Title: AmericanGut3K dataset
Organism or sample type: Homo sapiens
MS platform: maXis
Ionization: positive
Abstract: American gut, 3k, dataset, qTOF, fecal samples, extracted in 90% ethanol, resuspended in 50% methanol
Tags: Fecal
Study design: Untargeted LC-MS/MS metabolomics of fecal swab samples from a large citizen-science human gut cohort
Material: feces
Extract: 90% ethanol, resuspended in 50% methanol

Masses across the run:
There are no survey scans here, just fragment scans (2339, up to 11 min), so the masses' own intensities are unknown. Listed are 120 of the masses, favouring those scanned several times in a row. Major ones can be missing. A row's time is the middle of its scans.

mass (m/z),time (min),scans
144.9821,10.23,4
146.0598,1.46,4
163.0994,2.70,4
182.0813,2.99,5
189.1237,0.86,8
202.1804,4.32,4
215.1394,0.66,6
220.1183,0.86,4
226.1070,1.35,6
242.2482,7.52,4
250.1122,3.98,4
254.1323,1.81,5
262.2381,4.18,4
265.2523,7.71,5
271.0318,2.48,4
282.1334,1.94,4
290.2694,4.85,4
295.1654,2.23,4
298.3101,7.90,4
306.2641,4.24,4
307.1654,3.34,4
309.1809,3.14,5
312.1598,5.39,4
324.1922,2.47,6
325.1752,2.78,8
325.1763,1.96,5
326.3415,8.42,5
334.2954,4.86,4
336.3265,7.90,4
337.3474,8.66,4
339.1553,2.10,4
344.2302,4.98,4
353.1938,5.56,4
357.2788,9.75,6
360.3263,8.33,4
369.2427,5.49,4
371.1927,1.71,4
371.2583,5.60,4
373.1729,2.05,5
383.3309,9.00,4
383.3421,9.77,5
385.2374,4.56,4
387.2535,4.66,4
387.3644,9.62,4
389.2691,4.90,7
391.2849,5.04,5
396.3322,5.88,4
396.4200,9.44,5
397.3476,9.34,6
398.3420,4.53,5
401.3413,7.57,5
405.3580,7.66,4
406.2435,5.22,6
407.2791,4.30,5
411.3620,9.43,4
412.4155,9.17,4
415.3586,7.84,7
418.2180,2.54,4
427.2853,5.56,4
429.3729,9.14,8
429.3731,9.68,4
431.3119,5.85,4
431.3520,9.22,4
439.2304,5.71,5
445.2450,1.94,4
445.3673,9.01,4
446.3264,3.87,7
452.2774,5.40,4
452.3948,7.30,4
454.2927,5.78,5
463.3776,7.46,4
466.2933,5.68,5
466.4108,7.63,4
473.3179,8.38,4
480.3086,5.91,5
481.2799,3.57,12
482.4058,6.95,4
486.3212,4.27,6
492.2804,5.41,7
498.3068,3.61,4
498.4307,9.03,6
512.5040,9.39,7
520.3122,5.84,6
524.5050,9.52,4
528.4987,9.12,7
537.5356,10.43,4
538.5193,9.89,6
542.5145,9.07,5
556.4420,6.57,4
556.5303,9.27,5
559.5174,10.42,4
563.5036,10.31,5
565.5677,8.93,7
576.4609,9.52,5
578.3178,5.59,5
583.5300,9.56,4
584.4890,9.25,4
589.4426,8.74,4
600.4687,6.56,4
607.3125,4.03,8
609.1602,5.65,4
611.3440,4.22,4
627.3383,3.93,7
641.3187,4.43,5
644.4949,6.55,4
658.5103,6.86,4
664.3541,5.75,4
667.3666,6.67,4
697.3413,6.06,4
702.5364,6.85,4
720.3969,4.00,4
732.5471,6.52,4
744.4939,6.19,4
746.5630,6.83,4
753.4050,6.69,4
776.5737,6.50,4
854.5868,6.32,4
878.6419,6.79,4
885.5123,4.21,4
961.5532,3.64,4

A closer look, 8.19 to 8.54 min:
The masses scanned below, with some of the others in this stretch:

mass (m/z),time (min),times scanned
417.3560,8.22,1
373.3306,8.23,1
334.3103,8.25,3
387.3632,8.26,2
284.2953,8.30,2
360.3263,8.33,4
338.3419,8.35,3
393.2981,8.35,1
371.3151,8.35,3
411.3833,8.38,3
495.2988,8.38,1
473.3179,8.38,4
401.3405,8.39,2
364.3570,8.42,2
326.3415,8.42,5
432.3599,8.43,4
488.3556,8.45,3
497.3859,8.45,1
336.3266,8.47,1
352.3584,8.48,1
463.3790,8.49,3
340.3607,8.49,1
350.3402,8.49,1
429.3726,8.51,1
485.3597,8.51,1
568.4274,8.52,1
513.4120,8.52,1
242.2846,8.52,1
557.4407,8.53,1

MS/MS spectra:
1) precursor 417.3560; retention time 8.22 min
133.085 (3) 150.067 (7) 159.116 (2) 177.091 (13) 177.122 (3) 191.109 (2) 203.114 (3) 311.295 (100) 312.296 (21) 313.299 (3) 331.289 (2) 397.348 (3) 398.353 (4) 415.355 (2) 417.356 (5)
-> C24H49O5+; most likely C24H48O5 as [M+H]+. No structure assigned. Likely class: Fatty Acyls. A better scan would help confirm this.
Ranked candidates for C24H48O5 [M+H]+: 2-[2-(2-hydroxyethoxy)ethoxy]ethyl octadecanoate, CCCCCCCCCCCCCCCCCC(=O)OCCOCCOCCO, p=0.30; 2-[2-(2-hydroxyethoxy)ethoxy]ethyl 16-methylheptadecanoate, CC(C)CCCCCCCCCCCCCCC(=O)OCCOCCOCCO, p=0.17; other, p=0.53
Assigned peaks: m/z 417.356 precursor; m/z 311.295 C20H39O2+ loss of C4H10O3

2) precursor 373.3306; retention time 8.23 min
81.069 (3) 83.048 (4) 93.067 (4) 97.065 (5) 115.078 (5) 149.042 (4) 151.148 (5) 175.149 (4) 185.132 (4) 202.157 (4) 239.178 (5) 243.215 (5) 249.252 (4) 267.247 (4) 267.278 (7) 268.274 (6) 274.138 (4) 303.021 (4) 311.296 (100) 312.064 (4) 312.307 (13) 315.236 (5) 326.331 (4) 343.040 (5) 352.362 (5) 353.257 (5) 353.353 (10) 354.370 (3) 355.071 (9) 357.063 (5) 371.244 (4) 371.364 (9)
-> C22H45O4+; most likely C22H44O4 as [M+H]+. No structure assigned. Likely class: Fatty Acyls.
Ranked candidates for C22H44O4 [M+H]+: 2-(2-hydroxyethoxy)ethyl octadecanoate, CCCCCCCCCCCCCCCCCC(=O)OCCOCCO, p=0.38; 2-(2-hydroxyethoxy)ethyl 16-methylheptadecanoate, CC(C)CCCCCCCCCCCCCCC(=O)OCCOCCO, p=0.13; 2-(2-hydroxyethoxy)ethyl 2-octyldecanoate, CCCCCCCCC(CCCCCCCC)C(=O)OCCOCCO, p=0.06; other, p=0.43
Assigned peaks: m/z 311.296 C20H39O2+ loss of C2H6O2; m/z 151.148 C11H19+; m/z 97.065 C6H9O+

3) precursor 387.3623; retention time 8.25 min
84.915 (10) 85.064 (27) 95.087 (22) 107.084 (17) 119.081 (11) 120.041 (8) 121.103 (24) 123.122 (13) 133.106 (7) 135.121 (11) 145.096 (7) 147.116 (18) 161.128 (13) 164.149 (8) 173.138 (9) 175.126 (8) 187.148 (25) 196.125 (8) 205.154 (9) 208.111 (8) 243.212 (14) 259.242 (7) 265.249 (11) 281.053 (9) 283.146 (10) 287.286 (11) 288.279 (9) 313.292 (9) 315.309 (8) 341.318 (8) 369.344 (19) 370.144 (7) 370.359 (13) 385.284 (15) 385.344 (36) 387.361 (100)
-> Tentative composition C27H47O+.

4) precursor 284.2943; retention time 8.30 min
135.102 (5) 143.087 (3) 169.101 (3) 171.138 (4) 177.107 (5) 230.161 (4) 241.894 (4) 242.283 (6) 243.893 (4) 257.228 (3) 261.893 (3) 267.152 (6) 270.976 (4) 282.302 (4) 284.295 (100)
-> Tentative composition C18H38NO+. A better scan would help confirm this.

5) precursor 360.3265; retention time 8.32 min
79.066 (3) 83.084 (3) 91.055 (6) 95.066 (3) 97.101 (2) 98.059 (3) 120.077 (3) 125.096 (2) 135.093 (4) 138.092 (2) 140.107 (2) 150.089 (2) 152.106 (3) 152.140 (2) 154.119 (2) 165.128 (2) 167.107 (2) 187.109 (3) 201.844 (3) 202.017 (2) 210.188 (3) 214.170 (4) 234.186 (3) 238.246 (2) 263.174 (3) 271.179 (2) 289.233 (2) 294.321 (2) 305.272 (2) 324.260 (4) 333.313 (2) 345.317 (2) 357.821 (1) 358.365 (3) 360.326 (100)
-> Tentative composition C24H42NO+.

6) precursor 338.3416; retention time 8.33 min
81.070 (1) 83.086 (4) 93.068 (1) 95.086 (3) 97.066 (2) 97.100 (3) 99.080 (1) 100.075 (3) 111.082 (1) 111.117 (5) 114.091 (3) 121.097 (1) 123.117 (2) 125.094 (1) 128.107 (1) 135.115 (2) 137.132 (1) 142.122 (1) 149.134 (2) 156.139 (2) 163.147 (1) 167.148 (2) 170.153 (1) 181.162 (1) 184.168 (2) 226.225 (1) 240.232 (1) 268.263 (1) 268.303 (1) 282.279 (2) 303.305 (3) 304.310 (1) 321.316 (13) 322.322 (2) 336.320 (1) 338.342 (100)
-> A weak lead: FA 22:1 amide, C22H43NO, [M+H]+.
Assigned peaks: m/z 338.342 precursor; m/z 321.316 C22H41O+ loss of NH3; m/z 303.305 C22H39+ loss of H2O + NH3; m/z 282.279 C18H36NO+ loss of C4H8; m/z 268.263 C17H34NO+ loss of C5H10; m/z 240.232 C15H30NO+ loss of C7H14; m/z 156.139 C9H18NO+ loss of C13H26; m/z 142.122 C8H16NO+ loss of C14H28; m/z 137.132 C10H17+; m/z 128.107 C7H14NO+; m/z 123.117 C9H15+; m/z 114.091 C6H12NO+; m/z 111.117 C8H15+; m/z 100.075 C5H10NO+; m/z 99.080 C6H11O+; m/z 97.066 C6H9O+; m/z 95.086 C7H11+; m/z 83.086 C6H11+; m/z 81.070 C6H9+

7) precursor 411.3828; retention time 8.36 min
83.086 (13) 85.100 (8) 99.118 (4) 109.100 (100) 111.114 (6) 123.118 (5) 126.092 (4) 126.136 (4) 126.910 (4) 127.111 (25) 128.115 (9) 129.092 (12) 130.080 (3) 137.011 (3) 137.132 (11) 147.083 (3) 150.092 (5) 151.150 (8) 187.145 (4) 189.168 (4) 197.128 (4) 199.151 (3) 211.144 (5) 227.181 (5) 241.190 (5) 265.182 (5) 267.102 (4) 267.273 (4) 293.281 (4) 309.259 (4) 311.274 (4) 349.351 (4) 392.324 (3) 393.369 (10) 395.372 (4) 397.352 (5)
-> C26H51O3+; most likely C26H50O3 as [M+H]+. No structure assigned.
Assigned peaks: m/z 137.132 C10H17+; m/z 129.092 C7H13O2+; m/z 123.118 C9H15+; m/z 109.100 C8H13+; m/z 83.086 C6H11+

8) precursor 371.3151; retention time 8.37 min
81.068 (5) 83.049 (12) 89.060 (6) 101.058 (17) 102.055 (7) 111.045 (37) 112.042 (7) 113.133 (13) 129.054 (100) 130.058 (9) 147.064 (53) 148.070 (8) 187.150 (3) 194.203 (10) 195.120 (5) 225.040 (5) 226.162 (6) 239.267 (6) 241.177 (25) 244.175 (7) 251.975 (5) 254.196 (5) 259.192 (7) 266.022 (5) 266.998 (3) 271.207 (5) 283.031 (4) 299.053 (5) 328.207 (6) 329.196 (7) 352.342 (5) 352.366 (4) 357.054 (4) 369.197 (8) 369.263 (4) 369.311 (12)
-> Ion formula C22H43O4+; adduct and structure open. A better scan would help confirm this.
Assigned peaks: m/z 129.054 C6H9O3+; m/z 113.133 C8H17+; m/z 111.045 C6H7O2+; m/z 83.049 C5H7O+

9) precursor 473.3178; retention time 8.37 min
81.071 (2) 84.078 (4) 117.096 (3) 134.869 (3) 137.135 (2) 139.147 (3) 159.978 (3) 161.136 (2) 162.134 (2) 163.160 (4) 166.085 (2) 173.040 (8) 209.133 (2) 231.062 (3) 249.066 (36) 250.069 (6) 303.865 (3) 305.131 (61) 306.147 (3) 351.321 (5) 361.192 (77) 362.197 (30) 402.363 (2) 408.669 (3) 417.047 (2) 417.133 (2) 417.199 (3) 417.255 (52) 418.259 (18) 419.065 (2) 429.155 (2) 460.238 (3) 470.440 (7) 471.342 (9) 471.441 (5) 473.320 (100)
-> C29H46O3P+; most likely C29H45O3P as [M+H]+. No structure assigned. Likely class: Benzene and substituted derivatives. A better scan would help confirm this.
Ranked candidates for C29H45O3P [M+H]+: bis(2,4-ditert-butylphenyl) methyl phosphite, COP(Oc1ccc(C(C)(C)C)cc1C(C)(C)C)Oc1ccc(C(C)(C)C)cc1C(C)(C)C, p=0.24; CC(C)(C)c1ccc(OP(C)(=O)Oc2ccc(C(C)(C)C)cc2C(C)(C)C)c(C(C)(C)C)c1, p=0.07; Cc1cc(C(C)(C)C)c(OP(O)Oc2ccc(C(C)(C)C)cc2C(C)(C)C)c(C(C)(C)C)c1, p=0.03; other, p=0.66
Assigned peaks: m/z 473.320 precursor; m/z 417.255 C25H38O3P+ loss of C4H8; m/z 361.192 C21H30O3P+ loss of C8H16; m/z 305.131 C17H22O3P+ loss of C12H24

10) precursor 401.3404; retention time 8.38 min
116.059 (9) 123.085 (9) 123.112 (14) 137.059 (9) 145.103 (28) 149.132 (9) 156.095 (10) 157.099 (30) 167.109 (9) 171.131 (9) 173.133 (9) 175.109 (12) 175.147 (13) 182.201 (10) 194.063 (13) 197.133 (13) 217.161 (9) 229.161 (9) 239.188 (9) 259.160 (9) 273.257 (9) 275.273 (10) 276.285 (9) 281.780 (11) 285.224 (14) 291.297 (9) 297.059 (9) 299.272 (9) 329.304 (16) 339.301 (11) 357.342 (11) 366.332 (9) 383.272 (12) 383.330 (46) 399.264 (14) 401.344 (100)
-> Neutral losses: H2O to 383.330. By mass alone: 173.133 C13H17+, 149.132 C11H17+.

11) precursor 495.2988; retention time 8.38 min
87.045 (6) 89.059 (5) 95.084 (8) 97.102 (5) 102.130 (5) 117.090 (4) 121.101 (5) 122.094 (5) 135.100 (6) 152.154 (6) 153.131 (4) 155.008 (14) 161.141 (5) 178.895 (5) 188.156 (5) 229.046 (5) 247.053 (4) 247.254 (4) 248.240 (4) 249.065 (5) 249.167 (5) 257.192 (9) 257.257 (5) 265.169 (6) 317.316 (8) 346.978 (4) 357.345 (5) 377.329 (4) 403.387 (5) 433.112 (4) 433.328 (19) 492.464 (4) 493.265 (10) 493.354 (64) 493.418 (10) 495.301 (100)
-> Elutes with scan 9, and together they fit one molecule, C29H45O3P, as [M+H]+ there and [M+Na]+ here. From this scan alone: Tentative composition C31H40N2NaO2+. Another ion of the same compound would help confirm this.

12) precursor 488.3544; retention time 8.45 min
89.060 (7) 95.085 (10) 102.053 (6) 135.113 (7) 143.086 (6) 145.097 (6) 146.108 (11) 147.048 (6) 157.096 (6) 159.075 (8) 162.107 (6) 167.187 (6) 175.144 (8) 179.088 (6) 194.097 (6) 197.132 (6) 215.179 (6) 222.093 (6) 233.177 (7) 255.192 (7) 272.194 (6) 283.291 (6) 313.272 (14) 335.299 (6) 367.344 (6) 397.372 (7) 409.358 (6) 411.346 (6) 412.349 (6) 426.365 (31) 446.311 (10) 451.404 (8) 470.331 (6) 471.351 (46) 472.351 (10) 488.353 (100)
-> By mass alone: 143.086 C11H11+, 135.113 C5H15N2O2+, 95.085 C7H11+, 89.060 C4H9O2+.

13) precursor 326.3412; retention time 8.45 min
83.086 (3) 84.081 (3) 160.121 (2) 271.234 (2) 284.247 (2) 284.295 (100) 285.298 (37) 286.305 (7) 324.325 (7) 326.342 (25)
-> Ion formula C21H44NO+; adduct and structure open. A better scan would help confirm this.
Ranked candidates for C21H43NO [M+H]+: N-propan-2-yloctadecanamide, CCCCCCCCCCCCCCCCCC(=O)NC(C)C, p=0.10; 16-methyl-N-propan-2-ylheptadecanamide, CC(C)CCCCCCCCCCCCCCC(=O)NC(C)C, p=0.05; other, p=0.85
Assigned peaks: m/z 326.342 precursor; m/z 284.295 C18H38NO+ loss of C3H6

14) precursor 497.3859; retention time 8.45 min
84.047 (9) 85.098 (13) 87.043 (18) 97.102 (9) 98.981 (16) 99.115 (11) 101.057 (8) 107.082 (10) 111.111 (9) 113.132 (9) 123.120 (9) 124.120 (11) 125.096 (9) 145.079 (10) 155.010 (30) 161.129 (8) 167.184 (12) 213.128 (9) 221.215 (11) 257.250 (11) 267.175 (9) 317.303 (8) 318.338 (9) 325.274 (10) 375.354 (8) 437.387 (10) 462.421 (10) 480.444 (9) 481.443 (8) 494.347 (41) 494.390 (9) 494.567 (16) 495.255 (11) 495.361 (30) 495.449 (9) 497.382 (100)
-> By mass alone: 161.129 C7H17N2O2+, 113.132 C8H17+, 107.082 C3H11N2O2+, 87.043 C4H7O2+.

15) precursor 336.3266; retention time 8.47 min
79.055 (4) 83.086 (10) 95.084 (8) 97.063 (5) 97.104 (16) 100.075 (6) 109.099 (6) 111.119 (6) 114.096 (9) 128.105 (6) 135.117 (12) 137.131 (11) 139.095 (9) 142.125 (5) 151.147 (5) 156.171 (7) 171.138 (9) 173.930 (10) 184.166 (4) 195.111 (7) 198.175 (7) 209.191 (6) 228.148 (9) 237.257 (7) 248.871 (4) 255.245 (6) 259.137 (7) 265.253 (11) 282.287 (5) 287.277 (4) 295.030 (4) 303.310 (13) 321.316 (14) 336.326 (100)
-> Tentative composition C22H42NO+.

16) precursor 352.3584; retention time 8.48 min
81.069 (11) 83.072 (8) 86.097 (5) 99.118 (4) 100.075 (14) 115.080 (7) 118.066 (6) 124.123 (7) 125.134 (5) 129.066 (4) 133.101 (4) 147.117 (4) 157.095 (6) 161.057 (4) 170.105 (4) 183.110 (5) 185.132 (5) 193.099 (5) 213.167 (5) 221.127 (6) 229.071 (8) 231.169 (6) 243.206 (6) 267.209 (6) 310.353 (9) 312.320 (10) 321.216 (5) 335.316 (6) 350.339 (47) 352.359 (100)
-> Tentative composition C23H46NO+. A better scan would help confirm this.

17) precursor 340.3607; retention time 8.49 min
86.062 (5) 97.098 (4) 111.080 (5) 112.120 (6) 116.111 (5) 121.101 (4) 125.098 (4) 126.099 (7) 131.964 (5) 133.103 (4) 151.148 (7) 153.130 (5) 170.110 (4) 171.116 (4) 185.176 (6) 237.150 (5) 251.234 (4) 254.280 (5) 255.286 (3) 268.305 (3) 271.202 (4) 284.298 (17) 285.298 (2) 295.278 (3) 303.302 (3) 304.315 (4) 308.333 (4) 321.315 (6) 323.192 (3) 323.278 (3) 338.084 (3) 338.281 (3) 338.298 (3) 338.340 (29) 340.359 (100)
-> Neutral losses: C4H8 to 284.298. By mass alone: 121.101 C9H13+, 111.080 C7H11O+.

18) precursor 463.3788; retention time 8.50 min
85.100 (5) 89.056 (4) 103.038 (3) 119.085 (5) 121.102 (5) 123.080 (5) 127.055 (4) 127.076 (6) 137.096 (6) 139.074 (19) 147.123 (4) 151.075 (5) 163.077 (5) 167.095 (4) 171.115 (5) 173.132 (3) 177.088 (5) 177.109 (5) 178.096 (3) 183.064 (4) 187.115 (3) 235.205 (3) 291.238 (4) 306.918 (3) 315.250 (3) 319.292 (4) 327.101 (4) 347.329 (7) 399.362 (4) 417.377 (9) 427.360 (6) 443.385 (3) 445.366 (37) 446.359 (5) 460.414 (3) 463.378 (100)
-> Tentative composition C29H51O4+.

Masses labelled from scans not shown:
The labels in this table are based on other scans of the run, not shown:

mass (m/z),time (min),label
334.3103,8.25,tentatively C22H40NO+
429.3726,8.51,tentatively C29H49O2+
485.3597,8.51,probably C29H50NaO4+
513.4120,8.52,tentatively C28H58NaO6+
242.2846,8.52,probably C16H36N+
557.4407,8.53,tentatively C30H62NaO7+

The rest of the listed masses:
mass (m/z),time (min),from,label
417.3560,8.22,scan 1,probably C24H48O5 [M+H]+
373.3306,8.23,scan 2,probably C22H44O4 [M+H]+
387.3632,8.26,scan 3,tentatively C27H47O+
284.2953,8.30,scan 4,tentatively C18H38NO+
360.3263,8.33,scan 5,tentatively C24H42NO+
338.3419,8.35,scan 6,"tentatively FA 22:1 amide, C22H43NO [M+H]+, usually a lab contaminant"
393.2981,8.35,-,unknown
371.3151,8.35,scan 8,probably C22H43O4+
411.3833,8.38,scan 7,probably C26H50O3 [M+H]+
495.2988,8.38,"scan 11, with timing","tentatively C31H40N2NaO2+, though it may just be [M+Na]+ of the molecule that gives 473.3179 (C29H45O3P)"
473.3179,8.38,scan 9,probably C29H45O3P [M+H]+
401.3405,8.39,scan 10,unknown
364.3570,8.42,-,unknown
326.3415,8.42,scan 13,probably C21H44NO+
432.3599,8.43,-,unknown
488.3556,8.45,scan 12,unknown
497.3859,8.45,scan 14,unknown
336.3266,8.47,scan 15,tentatively C22H42NO+
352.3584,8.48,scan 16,tentatively C23H46NO+
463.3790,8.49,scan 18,tentatively C29H51O4+
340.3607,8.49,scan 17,unknown
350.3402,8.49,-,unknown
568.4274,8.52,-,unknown